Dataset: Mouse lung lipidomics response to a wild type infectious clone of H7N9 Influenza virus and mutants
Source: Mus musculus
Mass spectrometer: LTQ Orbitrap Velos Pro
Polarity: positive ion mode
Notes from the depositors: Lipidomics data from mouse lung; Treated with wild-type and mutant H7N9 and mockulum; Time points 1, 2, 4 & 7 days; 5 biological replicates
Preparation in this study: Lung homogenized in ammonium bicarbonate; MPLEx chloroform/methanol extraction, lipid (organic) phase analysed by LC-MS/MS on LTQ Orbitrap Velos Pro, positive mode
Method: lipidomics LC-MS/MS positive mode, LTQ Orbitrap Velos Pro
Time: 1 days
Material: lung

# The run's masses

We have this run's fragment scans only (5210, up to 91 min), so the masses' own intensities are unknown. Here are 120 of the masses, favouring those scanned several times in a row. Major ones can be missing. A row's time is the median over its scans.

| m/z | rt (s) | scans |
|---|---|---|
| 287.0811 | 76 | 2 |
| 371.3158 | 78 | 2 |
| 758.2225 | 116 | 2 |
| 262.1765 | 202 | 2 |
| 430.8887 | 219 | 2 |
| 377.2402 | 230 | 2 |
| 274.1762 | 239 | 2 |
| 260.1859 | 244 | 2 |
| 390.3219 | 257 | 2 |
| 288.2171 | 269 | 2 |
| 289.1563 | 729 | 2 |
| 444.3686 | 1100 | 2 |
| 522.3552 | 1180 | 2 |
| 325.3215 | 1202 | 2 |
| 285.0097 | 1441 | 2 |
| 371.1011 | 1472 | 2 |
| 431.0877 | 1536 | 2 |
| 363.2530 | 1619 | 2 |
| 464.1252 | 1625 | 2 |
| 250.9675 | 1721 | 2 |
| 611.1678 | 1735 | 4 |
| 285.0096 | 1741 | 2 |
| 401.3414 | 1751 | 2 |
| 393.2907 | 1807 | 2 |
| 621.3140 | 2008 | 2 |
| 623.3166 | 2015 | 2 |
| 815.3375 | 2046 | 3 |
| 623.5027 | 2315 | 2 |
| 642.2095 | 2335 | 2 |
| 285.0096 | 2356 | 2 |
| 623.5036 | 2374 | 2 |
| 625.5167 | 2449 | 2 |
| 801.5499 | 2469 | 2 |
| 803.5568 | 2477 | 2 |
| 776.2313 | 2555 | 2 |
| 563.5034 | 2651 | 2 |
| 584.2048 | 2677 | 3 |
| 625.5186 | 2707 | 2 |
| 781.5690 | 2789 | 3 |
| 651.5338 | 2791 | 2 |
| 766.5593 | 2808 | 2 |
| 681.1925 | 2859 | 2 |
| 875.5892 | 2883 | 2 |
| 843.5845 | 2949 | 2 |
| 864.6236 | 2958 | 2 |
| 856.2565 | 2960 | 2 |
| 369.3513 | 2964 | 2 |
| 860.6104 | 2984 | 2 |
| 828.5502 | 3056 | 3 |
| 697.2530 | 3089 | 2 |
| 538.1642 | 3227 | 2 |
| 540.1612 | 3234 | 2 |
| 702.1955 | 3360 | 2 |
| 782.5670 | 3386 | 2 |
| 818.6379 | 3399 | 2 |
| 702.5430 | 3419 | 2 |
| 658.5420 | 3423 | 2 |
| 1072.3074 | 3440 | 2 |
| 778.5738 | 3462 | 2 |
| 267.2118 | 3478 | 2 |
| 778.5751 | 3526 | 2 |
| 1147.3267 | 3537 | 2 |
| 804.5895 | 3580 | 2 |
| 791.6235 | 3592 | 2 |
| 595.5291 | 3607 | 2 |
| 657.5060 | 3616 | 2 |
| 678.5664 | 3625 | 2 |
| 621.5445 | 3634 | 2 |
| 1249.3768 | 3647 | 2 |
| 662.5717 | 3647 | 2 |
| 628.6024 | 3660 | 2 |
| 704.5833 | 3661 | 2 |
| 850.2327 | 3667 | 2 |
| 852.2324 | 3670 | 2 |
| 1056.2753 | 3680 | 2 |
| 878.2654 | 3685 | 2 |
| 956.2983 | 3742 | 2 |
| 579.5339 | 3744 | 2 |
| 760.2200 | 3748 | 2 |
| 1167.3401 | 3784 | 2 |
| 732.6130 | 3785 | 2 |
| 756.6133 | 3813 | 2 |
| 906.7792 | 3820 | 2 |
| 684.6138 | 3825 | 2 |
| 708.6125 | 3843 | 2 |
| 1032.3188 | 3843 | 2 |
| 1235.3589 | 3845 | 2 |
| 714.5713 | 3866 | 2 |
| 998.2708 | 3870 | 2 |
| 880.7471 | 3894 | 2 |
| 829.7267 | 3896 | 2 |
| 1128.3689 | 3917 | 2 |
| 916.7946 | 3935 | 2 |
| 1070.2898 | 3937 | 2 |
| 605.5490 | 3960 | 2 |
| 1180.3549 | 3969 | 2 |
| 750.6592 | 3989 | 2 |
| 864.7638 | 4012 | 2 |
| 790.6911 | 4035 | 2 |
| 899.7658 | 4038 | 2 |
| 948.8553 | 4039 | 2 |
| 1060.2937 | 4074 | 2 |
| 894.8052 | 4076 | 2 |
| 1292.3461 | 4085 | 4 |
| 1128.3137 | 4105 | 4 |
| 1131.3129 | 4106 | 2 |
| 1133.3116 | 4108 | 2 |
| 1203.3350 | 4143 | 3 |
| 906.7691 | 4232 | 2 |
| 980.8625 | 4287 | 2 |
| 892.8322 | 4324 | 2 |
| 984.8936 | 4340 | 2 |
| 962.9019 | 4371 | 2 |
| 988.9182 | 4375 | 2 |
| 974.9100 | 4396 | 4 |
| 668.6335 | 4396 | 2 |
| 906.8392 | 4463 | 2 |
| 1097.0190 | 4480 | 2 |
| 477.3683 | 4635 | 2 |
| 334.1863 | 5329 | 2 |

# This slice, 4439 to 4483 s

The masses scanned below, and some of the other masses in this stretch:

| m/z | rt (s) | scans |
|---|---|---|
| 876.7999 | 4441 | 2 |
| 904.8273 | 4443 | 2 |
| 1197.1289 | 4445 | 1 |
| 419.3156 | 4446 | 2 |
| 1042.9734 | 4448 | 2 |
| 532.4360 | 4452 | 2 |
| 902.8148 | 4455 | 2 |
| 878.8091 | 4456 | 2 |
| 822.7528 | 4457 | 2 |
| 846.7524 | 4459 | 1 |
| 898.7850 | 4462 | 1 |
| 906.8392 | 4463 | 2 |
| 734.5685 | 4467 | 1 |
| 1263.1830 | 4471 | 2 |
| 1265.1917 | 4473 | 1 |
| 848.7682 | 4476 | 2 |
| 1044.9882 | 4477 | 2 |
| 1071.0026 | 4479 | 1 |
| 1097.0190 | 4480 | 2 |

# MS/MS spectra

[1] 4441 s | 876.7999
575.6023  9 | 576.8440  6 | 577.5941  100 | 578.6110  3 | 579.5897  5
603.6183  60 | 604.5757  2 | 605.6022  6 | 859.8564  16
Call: Ion C55H106NO6+, likely [M+NH4]+ of C55H102O6; structure open. This scan alone may not settle the call. Confidence 0.93.
Assigned peaks:
577.5941 = C39H77O2+

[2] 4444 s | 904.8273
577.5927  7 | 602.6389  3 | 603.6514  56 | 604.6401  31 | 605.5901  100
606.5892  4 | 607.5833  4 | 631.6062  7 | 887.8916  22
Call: Best ion formula, uncertain: C57H110NO6+. Confidence 0.87. Likely class: Glycerolipids. This scan alone may not settle the call.
Assigned peaks:
577.5927 = C39H77O2+
604.6401 = C41H82NO+
605.5901 = C40H77O3+
631.6062 = C42H79O3+

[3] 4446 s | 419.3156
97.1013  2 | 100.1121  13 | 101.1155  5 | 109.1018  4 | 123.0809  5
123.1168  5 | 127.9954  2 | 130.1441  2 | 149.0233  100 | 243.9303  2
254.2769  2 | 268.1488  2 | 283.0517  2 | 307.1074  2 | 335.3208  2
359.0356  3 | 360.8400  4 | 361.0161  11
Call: Ion C26H43O4+, likely [M+H]+ of C26H42O4; structure open. Confidence 0.96. Likely class: Benzene and substituted derivatives.
Assigned peaks:
123.0809 = C8H11O+
123.1168 = C9H15+
149.0233 = C8H5O3+

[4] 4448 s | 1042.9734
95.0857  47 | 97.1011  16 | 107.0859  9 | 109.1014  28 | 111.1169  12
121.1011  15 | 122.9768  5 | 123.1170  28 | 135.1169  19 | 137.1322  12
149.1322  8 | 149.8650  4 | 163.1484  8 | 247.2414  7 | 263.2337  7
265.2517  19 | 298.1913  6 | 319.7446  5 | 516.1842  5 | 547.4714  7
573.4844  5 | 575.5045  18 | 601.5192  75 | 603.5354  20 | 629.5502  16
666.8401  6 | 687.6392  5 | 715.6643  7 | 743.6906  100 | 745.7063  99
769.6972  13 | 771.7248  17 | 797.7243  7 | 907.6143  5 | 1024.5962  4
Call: Ion C67H128NO6+, likely [M+NH4]+ of C67H124O6; structure open. Confidence 0.94. Likely class: Glycerolipids.
Assigned peaks:
95.0857 = C7H11+
97.1011 = C7H13+
107.0859 = C8H11+
109.1014 = C8H13+
111.1169 = C8H15+
121.1011 = C9H13+
123.1170 = C9H15+
135.1169 = C10H15+
137.1322 = C10H17+
149.1322 = C11H17+
163.1484 = C12H19+
247.2414 = C18H31+
265.2517 = C18H33O+
575.5045 = C37H67O4+
601.5192 = C39H69O4+
603.5354 = C39H71O4+
629.5502 = C41H73O4+
715.6643 = C47H87O4+
743.6906 = C49H91O4+
745.7063 = C49H93O4+
769.6972 = C50H91NO4+•
771.7248 = C51H95O4+

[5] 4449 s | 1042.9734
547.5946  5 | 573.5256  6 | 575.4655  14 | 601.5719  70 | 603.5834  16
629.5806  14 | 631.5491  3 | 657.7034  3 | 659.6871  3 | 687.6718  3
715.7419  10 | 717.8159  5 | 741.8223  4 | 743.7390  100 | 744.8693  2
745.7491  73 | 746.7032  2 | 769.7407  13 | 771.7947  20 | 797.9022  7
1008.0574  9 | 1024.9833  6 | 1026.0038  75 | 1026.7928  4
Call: Best ion formula, uncertain: C67H128NO6+.

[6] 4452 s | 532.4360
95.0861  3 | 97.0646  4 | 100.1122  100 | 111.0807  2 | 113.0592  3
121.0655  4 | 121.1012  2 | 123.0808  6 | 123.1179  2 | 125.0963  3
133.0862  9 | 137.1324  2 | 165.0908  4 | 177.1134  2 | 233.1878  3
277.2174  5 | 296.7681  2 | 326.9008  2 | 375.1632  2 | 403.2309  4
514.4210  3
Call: Best ion formula, uncertain: C33H58NO4+. This scan alone may not settle the call. Confidence 0.82.
Assigned peaks:
97.0646 = C6H9O+
100.1122 = C6H14N+
121.0655 = C8H9O+
123.0808 = C8H11O+
165.0908 = C10H13O2+
277.2174 = C18H29O2+

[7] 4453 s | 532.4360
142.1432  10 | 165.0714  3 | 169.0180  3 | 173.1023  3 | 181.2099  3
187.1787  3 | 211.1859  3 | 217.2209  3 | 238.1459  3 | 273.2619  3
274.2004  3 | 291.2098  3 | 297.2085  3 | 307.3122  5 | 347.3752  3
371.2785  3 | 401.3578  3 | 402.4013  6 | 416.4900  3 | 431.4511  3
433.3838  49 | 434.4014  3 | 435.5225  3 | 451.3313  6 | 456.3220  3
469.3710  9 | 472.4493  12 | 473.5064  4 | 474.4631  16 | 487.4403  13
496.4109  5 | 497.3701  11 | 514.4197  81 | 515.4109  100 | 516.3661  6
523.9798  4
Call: Best ion formula, uncertain: C33H58NO4+. Confidence 0.84.
Assigned peaks:
433.3838 = C32H49+
487.4403 = C32H57NO2+•
515.4109 = C33H55O4+

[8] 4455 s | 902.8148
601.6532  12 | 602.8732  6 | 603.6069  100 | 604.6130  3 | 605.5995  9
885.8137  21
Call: Composition C57H108NO6+; not identified further. Confidence 0.98. Likely class: Glycerolipids. This scan alone may not settle the call.
Assigned peaks:
603.6069 = C41H79O2+
885.8137 = C57H107NO5+•

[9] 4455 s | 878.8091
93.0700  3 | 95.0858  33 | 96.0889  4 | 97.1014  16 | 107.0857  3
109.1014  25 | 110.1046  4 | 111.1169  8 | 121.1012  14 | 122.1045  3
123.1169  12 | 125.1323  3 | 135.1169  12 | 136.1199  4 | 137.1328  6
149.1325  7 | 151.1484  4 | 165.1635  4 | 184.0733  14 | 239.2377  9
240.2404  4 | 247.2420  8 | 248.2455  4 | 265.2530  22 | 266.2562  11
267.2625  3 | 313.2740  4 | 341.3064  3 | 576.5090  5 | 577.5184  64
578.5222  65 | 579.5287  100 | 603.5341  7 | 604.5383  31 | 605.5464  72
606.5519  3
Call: Best ion formula, uncertain: C55H106NO6+. The selected precursor is its M+2 isotope peak.

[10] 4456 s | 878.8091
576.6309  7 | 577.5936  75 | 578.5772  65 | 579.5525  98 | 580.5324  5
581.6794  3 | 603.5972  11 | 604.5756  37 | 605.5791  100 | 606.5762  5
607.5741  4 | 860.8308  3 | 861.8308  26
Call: Best ion formula, uncertain: C55H106NO6+. The selected precursor is its M+2 isotope peak.

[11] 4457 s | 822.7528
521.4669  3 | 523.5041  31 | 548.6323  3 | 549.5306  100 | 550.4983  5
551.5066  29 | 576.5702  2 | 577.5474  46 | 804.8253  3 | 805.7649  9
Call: Best ion formula, uncertain: C51H100NO6+.

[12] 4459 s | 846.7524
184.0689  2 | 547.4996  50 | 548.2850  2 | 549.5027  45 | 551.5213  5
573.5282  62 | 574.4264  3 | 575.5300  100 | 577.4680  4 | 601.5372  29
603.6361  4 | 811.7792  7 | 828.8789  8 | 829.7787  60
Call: Best ion formula, uncertain: C53H100NO6+.

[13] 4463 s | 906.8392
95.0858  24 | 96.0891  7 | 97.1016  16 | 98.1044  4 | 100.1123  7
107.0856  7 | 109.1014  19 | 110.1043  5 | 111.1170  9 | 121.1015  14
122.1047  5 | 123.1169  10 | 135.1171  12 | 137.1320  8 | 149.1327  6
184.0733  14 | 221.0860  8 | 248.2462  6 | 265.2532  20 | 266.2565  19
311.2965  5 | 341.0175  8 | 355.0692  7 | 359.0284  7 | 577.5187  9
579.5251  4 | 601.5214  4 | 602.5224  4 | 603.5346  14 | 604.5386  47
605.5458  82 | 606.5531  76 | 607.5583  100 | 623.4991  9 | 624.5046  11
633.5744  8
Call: Best ion formula, uncertain: C57H110NO6+. The selected precursor is its M+2 isotope peak.

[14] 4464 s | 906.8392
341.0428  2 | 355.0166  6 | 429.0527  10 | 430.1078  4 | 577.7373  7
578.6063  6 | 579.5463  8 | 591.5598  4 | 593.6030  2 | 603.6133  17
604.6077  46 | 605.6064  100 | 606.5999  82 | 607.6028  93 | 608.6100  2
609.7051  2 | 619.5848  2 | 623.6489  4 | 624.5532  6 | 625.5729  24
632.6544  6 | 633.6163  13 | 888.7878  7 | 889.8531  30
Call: Composition C57H110NO6+; not identified further. The selected precursor is its M+2 isotope peak.

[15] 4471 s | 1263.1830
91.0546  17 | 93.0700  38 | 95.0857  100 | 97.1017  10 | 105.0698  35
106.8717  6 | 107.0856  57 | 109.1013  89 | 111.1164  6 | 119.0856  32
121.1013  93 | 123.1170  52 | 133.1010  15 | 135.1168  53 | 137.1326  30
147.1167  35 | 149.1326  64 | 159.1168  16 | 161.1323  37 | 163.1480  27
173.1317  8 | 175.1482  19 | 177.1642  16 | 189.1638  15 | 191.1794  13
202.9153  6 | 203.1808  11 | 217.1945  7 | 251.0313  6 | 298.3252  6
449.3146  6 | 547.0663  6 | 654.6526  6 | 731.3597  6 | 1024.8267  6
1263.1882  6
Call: Fragments with one fitting formula: 163.1480 C12H19+, 161.1323 C12H17+, 159.1168 C12H15+, 149.1326 C11H17+, 147.1167 C11H15+, 137.1326 C10H17+, 135.1168 C10H15+, 133.1010 C10H13+, 123.1170 C9H15+, 121.1013 C9H13+, 119.0856 C9H11+, 111.1164 C8H15+, 109.1013 C8H13+, 107.0856 C8H11+, 105.0698 C8H9+, 97.1017 C7H13+, 95.0857 C7H11+, 93.0700 C7H9+, 91.0546 C7H7+. Commonly read as 91.0546 (benzyl or tropylium), though other structures fit.

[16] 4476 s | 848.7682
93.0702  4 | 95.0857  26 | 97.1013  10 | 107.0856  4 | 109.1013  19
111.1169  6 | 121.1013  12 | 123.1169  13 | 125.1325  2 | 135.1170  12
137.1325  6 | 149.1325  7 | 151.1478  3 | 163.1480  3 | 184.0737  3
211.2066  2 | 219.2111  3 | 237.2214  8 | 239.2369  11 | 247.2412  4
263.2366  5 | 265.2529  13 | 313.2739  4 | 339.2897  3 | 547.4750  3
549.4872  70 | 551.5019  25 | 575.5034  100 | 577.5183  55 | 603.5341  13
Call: triacylglycerol; TG 50:2; C53H98O6; [M+NH4]+. Only the total of carbons and double bonds is known.
Assigned peaks:
95.0857 = C7H11+
97.1013 = C7H13+
107.0856 = C8H11+
109.1013 = C8H13+
111.1169 = C8H15+
121.1013 = C9H13+
123.1169 = C9H15+
135.1170 = C10H15+
137.1325 = C10H17+
149.1325 = C11H17+
237.2214 = C16H29O+
239.2369 = C16H31O+
247.2412 = C18H31+
263.2366 = C18H31O+
265.2529 = C18H33O+
313.2739 = C19H37O3+
549.4872 = C35H65O4+
551.5019 = C35H67O4+
575.5034 = C37H67O4+
577.5183 = C37H69O4+
603.5341 = C39H71O4+

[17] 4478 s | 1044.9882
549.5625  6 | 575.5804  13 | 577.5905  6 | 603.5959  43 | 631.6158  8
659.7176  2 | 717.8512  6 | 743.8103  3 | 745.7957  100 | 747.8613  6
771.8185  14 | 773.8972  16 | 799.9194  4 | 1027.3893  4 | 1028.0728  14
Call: Composition C67H130NO6+; not identified further. This scan alone may not settle the call.

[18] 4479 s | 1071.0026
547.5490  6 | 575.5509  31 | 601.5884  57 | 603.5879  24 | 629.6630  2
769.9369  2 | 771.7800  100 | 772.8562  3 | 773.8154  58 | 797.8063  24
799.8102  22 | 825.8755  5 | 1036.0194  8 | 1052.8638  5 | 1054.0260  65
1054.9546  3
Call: Best ion formula, uncertain: C69H132NO6+.

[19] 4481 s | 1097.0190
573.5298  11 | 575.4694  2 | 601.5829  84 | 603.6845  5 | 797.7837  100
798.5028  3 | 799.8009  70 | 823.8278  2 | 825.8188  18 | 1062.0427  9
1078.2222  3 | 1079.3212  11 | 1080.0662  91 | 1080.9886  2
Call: Best ion formula, uncertain: C71H134NO6+.

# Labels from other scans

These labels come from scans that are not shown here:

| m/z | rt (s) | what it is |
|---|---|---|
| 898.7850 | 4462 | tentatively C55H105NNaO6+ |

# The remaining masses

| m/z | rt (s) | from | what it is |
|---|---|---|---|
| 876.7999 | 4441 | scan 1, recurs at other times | probably C55H102O6 [M+NH4]+ (perhaps background, or a peak's tail) |
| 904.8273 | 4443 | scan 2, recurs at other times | tentatively C57H110NO6+ (perhaps background, or a peak's tail) |
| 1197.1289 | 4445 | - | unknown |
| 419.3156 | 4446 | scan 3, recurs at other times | probably C26H42O4 [M+H]+ (perhaps background, or a peak's tail) |
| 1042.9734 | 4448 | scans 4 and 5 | probably C67H124O6 [M+NH4]+ |
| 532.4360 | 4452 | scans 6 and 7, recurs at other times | tentatively C33H58NO4+ (perhaps background, or a peak's tail) |
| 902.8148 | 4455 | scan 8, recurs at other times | probably C57H108NO6+ (perhaps background, or a peak's tail) |
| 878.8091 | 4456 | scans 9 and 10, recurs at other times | perhaps an isotope peak of C55H106NO6+ (perhaps background, or a peak's tail) |
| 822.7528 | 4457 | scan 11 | tentatively C51H100NO6+ |
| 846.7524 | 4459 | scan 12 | tentatively C53H100NO6+ |
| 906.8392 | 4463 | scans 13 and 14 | perhaps an isotope peak of C57H110NO6+ |
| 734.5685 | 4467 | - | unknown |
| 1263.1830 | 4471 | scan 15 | unknown |
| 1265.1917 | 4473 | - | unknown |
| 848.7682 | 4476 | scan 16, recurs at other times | TG 50:2, C53H98O6 [M+NH4]+ (perhaps background, or a peak's tail) |
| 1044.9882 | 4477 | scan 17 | probably C67H130NO6+ |
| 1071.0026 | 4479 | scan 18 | tentatively C69H132NO6+ |
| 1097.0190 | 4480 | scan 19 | tentatively C71H134NO6+ |